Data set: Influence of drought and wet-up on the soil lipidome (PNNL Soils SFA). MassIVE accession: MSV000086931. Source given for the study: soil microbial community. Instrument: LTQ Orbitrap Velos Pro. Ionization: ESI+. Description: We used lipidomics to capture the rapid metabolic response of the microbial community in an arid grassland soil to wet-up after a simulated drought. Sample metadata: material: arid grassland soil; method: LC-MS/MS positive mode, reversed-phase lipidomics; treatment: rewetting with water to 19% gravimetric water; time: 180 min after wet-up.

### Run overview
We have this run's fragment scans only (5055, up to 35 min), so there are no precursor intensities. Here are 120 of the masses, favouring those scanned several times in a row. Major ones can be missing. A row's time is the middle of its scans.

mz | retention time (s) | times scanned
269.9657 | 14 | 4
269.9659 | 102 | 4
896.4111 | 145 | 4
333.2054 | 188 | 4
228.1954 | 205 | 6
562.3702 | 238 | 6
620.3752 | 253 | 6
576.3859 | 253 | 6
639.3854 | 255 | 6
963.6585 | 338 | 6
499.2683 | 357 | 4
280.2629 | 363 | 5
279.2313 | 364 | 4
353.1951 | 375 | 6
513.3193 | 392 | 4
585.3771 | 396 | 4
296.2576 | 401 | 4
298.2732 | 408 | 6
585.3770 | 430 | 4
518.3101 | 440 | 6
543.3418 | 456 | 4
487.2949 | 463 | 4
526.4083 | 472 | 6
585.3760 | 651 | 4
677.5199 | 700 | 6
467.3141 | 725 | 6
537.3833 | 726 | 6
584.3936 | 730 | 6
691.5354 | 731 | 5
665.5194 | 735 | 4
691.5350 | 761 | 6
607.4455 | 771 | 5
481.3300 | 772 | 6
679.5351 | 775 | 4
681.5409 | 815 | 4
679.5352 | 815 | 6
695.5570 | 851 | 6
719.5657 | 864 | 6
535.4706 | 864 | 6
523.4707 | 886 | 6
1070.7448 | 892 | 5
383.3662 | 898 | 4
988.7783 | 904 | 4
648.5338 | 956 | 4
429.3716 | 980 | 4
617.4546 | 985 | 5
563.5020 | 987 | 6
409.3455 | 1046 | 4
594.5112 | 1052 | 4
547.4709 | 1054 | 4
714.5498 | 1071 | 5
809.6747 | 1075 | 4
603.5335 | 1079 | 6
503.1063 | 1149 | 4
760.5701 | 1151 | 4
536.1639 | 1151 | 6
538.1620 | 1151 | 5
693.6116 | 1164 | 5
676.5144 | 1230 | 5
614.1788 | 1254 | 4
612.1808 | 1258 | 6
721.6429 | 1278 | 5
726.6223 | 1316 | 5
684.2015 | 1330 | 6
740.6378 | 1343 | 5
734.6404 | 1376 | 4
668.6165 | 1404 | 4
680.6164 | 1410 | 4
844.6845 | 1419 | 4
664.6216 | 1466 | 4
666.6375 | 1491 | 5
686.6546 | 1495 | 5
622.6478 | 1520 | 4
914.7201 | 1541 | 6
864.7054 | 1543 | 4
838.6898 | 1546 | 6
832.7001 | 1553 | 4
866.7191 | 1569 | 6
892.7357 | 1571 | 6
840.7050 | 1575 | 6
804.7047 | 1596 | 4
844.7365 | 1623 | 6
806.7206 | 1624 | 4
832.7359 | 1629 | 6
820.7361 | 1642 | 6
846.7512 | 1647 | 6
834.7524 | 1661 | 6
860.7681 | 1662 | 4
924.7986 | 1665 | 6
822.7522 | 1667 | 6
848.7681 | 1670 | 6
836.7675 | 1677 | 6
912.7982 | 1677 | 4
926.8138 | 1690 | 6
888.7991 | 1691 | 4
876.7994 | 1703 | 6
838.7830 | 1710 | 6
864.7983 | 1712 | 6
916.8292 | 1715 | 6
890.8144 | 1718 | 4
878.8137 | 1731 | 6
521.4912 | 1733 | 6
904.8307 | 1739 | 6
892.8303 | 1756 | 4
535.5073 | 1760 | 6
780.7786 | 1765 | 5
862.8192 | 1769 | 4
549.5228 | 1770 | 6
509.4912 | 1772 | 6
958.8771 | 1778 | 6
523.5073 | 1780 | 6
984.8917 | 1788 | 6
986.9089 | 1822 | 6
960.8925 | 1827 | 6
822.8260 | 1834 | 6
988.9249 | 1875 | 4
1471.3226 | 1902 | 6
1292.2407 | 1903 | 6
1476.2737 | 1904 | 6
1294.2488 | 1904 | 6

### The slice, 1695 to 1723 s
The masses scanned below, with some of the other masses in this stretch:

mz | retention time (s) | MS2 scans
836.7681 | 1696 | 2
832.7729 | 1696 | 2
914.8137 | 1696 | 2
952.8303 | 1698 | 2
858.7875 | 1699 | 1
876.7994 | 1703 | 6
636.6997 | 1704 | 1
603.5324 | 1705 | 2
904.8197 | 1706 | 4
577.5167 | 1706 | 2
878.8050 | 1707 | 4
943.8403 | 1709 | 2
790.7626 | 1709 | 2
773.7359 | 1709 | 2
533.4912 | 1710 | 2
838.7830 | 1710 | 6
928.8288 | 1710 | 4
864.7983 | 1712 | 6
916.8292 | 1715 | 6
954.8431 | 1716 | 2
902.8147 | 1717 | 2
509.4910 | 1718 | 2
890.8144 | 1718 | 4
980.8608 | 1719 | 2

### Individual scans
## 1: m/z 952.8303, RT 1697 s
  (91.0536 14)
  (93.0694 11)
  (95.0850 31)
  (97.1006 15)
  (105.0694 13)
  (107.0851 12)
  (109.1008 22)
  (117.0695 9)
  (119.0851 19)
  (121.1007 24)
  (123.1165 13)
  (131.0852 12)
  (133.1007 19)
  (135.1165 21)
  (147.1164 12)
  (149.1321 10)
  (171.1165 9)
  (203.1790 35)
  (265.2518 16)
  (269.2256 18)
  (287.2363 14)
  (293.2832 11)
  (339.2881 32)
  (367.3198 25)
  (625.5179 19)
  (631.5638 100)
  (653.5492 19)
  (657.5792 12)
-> Level 3: TG 58:6 | C61H106O6 | [M+NH4]+.
Fragment ions: m/z 91.0536 C7H7+; m/z 93.0694 C7H9+; m/z 95.0850 C7H11+; m/z 97.1006 C7H13+; m/z 105.0694 C8H9+; m/z 107.0851 C8H11+; m/z 109.1008 C8H13+; m/z 117.0695 C9H9+; m/z 119.0851 C9H11+; m/z 121.1007 C9H13+; m/z 123.1165 C9H15+; m/z 131.0852 C10H11+; m/z 133.1007 C10H13+; m/z 135.1165 C10H15+; m/z 147.1164 C11H15+; m/z 149.1321 C11H17+; m/z 171.1165 C13H15+; m/z 203.1790 C15H23+; m/z 265.2518 C18H33O+; m/z 269.2256 C20H29+; m/z 287.2363 C20H31O+; m/z 293.2832 C20H37O+; m/z 339.2881 C21H39O3+; m/z 367.3198 C23H43O3+; m/z 625.5179 C41H69O4+; m/z 631.5638 C41H75O4+; m/z 653.5492 C43H73O4+; m/z 657.5792 C43H77O4+

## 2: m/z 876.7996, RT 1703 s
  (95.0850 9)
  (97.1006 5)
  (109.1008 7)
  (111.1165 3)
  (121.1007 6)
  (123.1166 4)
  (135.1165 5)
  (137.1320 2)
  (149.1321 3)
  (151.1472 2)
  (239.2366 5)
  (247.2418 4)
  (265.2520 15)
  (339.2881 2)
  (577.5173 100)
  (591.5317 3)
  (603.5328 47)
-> triacylglycerol; TG 52:2; C55H102O6; [M+NH4]+.
Fragment ions: m/z 95.0850 C7H11+; m/z 97.1006 C7H13+; m/z 109.1008 C8H13+; m/z 121.1007 C9H13+; m/z 123.1166 C9H15+; m/z 135.1165 C10H15+; m/z 239.2366 C16H31O+; m/z 247.2418 C18H31+; m/z 265.2520 C18H33O+; m/z 577.5173 C37H69O4+; m/z 603.5328 C39H71O4+

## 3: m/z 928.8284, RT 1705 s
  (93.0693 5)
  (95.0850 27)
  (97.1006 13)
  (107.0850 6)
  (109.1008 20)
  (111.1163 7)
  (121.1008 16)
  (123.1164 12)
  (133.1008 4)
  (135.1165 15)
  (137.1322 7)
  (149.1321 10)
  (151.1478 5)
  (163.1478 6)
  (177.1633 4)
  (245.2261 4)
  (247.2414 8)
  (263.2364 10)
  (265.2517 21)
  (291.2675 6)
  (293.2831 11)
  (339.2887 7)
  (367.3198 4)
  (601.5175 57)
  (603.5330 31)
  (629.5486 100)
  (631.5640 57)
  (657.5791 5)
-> [M+NH4]+ of TG 56:4, C59H106O6 (rule-based lipid annotation).
Fragment ions: m/z 93.0693 C7H9+; m/z 95.0850 C7H11+; m/z 97.1006 C7H13+; m/z 107.0850 C8H11+; m/z 109.1008 C8H13+; m/z 111.1163 C8H15+; m/z 121.1008 C9H13+; m/z 123.1164 C9H15+; m/z 135.1165 C10H15+; m/z 137.1322 C10H17+; m/z 149.1321 C11H17+; m/z 151.1478 C11H19+; m/z 163.1478 C12H19+; m/z 247.2414 C18H31+; m/z 263.2364 C18H31O+; m/z 265.2517 C18H33O+; m/z 291.2675 C20H35O+; m/z 293.2831 C20H37O+; m/z 339.2887 C21H39O3+; m/z 601.5175 C39H69O4+; m/z 603.5330 C39H71O4+; m/z 629.5486 C41H73O4+; m/z 631.5640 C41H75O4+; m/z 657.5791 C43H77O4+

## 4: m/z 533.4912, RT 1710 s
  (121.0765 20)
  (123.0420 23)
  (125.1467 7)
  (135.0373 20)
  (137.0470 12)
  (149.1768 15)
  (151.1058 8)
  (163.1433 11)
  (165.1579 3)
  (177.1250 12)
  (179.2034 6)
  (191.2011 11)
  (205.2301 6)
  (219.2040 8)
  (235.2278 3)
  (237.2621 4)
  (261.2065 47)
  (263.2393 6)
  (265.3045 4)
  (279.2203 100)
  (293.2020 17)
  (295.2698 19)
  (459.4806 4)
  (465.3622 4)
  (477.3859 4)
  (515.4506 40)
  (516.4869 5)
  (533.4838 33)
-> Ion formula probably C35H65O3+. A better scan would help confirm this. Much of the strong signal is not assigned to this ion.

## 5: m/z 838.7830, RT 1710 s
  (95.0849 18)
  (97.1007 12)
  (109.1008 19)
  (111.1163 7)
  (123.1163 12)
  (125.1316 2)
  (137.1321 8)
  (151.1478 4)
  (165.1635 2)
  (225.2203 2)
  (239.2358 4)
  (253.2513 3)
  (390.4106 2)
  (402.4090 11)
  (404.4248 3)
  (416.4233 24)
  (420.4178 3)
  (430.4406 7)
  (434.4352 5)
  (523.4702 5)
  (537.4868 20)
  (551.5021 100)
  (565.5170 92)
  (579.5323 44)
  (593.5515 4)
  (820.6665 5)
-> The ion is C52H104NO6+.
Fragment ions: m/z 95.0849 C7H11+; m/z 97.1007 C7H13+; m/z 109.1008 C8H13+; m/z 111.1163 C8H15+; m/z 123.1163 C9H15+; m/z 137.1321 C10H17+; m/z 151.1478 C11H19+; m/z 239.2358 C16H31O+; m/z 402.4090 C28H52N+; m/z 416.4233 C29H54N+; m/z 430.4406 C30H56N+; m/z 434.4352 C29H56NO+; m/z 523.4702 C33H63O4+; m/z 537.4868 C34H65O4+; m/z 551.5021 C35H67O4+; m/z 565.5170 C36H69O4+; m/z 579.5323 C37H71O4+

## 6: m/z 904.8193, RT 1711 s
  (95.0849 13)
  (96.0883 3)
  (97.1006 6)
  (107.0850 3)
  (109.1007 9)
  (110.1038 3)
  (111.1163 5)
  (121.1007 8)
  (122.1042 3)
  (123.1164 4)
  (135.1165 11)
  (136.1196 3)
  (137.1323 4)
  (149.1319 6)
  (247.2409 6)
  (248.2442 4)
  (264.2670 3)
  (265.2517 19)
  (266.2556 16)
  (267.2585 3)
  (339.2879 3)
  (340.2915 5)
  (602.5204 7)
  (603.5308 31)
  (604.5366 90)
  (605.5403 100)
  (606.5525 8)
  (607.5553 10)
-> Ion formula probably C57H108NO6+. What was isolated is the M+2 isotope of that ion.

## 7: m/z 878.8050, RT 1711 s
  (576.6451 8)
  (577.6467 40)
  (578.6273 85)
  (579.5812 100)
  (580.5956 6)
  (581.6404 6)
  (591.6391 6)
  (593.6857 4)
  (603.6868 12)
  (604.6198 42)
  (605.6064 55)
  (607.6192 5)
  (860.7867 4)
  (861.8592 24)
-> Ion formula probably C55H106NO6+. What was isolated is the M+2 isotope of that ion.

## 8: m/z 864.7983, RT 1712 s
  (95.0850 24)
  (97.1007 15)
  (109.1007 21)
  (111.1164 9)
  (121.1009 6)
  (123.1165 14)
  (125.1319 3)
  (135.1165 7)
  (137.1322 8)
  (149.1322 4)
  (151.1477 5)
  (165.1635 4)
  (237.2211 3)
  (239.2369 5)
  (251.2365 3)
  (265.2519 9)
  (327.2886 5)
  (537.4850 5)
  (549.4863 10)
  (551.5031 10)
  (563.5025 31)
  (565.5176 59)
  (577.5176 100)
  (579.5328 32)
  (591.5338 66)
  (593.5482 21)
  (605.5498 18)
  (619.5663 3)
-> Level 3: TG 51:1 | C54H102O6 | [M+NH4]+.
Fragment ions: m/z 95.0850 C7H11+; m/z 97.1007 C7H13+; m/z 109.1007 C8H13+; m/z 111.1164 C8H15+; m/z 121.1009 C9H13+; m/z 123.1165 C9H15+; m/z 135.1165 C10H15+; m/z 137.1322 C10H17+; m/z 149.1322 C11H17+; m/z 151.1477 C11H19+; m/z 239.2369 C16H31O+; m/z 265.2519 C18H33O+; m/z 327.2886 C20H39O3+; m/z 537.4850 C34H65O4+; m/z 549.4863 C35H65O4+; m/z 551.5031 C35H67O4+; m/z 563.5025 C36H67O4+; m/z 565.5176 C36H69O4+; m/z 577.5176 C37H69O4+; m/z 579.5328 C37H71O4+; m/z 591.5338 C38H71O4+; m/z 593.5482 C38H73O4+; m/z 605.5498 C39H73O4+

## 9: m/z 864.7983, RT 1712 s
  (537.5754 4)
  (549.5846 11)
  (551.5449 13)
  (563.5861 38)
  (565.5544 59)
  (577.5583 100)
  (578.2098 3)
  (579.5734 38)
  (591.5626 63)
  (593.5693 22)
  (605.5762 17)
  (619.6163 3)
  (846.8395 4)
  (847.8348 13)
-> The ion is C54H106NO6+. A better scan would help confirm this.

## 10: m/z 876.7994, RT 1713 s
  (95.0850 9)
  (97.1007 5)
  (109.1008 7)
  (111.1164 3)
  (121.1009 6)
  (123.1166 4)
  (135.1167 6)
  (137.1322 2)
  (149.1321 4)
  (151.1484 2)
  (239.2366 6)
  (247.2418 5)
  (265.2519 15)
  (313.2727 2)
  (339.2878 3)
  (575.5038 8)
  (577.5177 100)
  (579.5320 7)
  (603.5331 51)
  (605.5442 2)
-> triacylglycerol; TG 52:2; C55H102O6; [M+NH4]+.
Fragment ions: m/z 95.0850 C7H11+; m/z 97.1007 C7H13+; m/z 109.1008 C8H13+; m/z 121.1009 C9H13+; m/z 123.1166 C9H15+; m/z 135.1167 C10H15+; m/z 239.2366 C16H31O+; m/z 247.2418 C18H31+; m/z 265.2519 C18H33O+; m/z 575.5038 C37H67O4+; m/z 577.5177 C37H69O4+; m/z 579.5320 C37H71O4+; m/z 603.5331 C39H71O4+

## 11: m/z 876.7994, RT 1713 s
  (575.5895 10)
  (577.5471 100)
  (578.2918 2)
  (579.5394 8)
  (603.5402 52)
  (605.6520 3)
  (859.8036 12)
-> The ion is C55H106NO6+. A better scan would help confirm this.

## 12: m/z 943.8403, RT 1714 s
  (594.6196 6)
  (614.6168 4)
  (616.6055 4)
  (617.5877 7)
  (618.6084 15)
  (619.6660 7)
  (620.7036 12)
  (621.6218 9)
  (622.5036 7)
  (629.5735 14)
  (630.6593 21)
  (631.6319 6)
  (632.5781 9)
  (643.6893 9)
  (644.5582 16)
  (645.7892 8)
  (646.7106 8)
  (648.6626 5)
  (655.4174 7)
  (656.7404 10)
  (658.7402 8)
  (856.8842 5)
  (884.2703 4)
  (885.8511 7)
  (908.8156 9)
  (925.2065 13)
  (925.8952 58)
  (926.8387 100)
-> Ion formula probably C59H111N2O6+. Another ion of the same compound would help confirm this.
Fragment ions: m/z 618.6084 C45H78+•; m/z 620.7036 C43H90N+; m/z 622.5036 C37H68NO6+; m/z 629.5735 C41H75NO3+•; m/z 644.5582 C41H74NO4+; m/z 648.6626 C43H86NO2+; m/z 926.8387 C59H110N2O5+•

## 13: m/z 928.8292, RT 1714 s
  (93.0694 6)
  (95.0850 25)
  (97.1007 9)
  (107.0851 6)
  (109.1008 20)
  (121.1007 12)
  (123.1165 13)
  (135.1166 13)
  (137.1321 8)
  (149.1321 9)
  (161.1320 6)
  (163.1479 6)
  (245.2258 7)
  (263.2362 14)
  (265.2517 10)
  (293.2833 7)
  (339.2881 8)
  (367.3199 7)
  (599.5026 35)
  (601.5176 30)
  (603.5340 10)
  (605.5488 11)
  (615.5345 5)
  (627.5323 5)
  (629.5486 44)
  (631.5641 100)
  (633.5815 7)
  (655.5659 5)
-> Lipid: TG 56:4 (C59H106O6, [M+NH4]+).
Fragment ions: m/z 93.0694 C7H9+; m/z 95.0850 C7H11+; m/z 97.1007 C7H13+; m/z 107.0851 C8H11+; m/z 109.1008 C8H13+; m/z 121.1007 C9H13+; m/z 123.1165 C9H15+; m/z 135.1166 C10H15+; m/z 137.1321 C10H17+; m/z 149.1321 C11H17+; m/z 161.1320 C12H17+; m/z 163.1479 C12H19+; m/z 245.2258 C18H29+; m/z 263.2362 C18H31O+; m/z 265.2517 C18H33O+; m/z 293.2833 C20H37O+; m/z 339.2881 C21H39O3+; m/z 367.3199 C23H43O3+; m/z 599.5026 C39H67O4+; m/z 601.5176 C39H69O4+; m/z 603.5340 C39H71O4+; m/z 605.5488 C39H73O4+; m/z 615.5345 C40H71O4+; m/z 627.5323 C41H71O4+; m/z 629.5486 C41H73O4+; m/z 631.5641 C41H75O4+; m/z 633.5815 C41H77O4+; m/z 655.5659 C43H75O4+

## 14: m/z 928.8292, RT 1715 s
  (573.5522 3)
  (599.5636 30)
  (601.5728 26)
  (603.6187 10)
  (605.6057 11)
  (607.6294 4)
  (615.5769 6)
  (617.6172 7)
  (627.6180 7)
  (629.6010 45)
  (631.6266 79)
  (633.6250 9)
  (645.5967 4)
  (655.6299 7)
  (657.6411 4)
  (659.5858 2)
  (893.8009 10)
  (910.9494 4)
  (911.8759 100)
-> Ion formula probably C59H110NO6+.

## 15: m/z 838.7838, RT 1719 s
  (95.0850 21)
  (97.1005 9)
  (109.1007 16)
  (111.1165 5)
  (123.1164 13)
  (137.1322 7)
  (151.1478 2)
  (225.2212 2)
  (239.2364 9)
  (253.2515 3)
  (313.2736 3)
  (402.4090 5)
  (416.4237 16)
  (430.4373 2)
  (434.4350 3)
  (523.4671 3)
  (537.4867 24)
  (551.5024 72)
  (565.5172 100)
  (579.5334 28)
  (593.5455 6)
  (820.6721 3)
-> Level 3: TG 49:0 | C52H100O6 | [M+NH4]+.
Fragment ions: m/z 95.0850 C7H11+; m/z 97.1005 C7H13+; m/z 109.1007 C8H13+; m/z 111.1165 C8H15+; m/z 123.1164 C9H15+; m/z 137.1322 C10H17+; m/z 239.2364 C16H31O+; m/z 402.4090 C28H52N+; m/z 416.4237 C29H54N+; m/z 537.4867 C34H65O4+; m/z 551.5024 C35H67O4+; m/z 565.5172 C36H69O4+; m/z 579.5334 C37H71O4+

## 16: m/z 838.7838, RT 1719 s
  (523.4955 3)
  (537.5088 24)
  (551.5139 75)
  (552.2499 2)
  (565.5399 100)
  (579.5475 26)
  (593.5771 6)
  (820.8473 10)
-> The ion is C52H104NO6+.

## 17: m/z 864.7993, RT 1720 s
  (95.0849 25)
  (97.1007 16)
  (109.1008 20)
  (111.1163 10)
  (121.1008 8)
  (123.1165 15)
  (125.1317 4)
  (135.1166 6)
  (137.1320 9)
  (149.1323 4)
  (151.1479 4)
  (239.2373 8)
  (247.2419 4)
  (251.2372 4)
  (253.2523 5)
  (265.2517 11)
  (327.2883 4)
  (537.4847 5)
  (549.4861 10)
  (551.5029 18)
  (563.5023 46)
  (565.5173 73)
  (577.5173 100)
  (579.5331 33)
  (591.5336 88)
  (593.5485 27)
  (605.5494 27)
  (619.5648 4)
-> Level 3: TG 51:1 | C54H102O6 | [M+NH4]+.
Fragment ions: m/z 95.0849 C7H11+; m/z 97.1007 C7H13+; m/z 109.1008 C8H13+; m/z 111.1163 C8H15+; m/z 121.1008 C9H13+; m/z 123.1165 C9H15+; m/z 135.1166 C10H15+; m/z 137.1320 C10H17+; m/z 239.2373 C16H31O+; m/z 253.2523 C17H33O+; m/z 265.2517 C18H33O+; m/z 327.2883 C20H39O3+; m/z 537.4847 C34H65O4+; m/z 549.4861 C35H65O4+; m/z 551.5029 C35H67O4+; m/z 563.5023 C36H67O4+; m/z 565.5173 C36H69O4+; m/z 577.5173 C37H69O4+; m/z 579.5331 C37H71O4+; m/z 591.5336 C38H71O4+; m/z 593.5485 C38H73O4+; m/z 605.5494 C39H73O4+; m/z 619.5648 C40H75O4+

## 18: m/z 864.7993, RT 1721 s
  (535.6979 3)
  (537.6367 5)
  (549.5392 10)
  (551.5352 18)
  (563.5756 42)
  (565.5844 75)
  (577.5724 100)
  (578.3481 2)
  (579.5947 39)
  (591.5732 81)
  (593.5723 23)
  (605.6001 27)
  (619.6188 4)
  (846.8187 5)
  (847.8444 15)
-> Ion formula probably C54H106NO6+. A better scan would help confirm this.

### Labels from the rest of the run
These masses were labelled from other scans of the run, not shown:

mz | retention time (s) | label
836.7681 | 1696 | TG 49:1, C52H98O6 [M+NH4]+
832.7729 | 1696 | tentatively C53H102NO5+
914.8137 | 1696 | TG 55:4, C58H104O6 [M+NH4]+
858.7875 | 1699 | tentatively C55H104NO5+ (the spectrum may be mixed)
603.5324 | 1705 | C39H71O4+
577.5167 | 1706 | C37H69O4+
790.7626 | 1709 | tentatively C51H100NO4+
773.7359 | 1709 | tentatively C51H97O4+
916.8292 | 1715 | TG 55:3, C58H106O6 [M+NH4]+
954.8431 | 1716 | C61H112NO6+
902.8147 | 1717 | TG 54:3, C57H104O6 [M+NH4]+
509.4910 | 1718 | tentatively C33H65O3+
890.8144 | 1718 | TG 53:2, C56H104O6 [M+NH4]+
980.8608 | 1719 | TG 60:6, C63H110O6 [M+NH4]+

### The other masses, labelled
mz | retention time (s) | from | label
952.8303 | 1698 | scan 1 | TG 58:6, C61H106O6 [M+NH4]+
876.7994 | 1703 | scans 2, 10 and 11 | TG 52:2, C55H102O6 [M+NH4]+
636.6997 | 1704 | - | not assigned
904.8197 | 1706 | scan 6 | perhaps an isotope peak of C57H108NO6+
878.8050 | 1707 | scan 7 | perhaps an isotope peak of C55H106NO6+
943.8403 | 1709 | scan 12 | tentatively C59H111N2O6+
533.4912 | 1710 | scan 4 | tentatively C35H65O3+ (the spectrum may be mixed)
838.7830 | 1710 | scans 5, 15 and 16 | TG 49:0, C52H100O6 [M+NH4]+
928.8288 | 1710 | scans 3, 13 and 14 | TG 56:4, C59H106O6 [M+NH4]+
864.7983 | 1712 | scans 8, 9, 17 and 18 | TG 51:1, C54H102O6 [M+NH4]+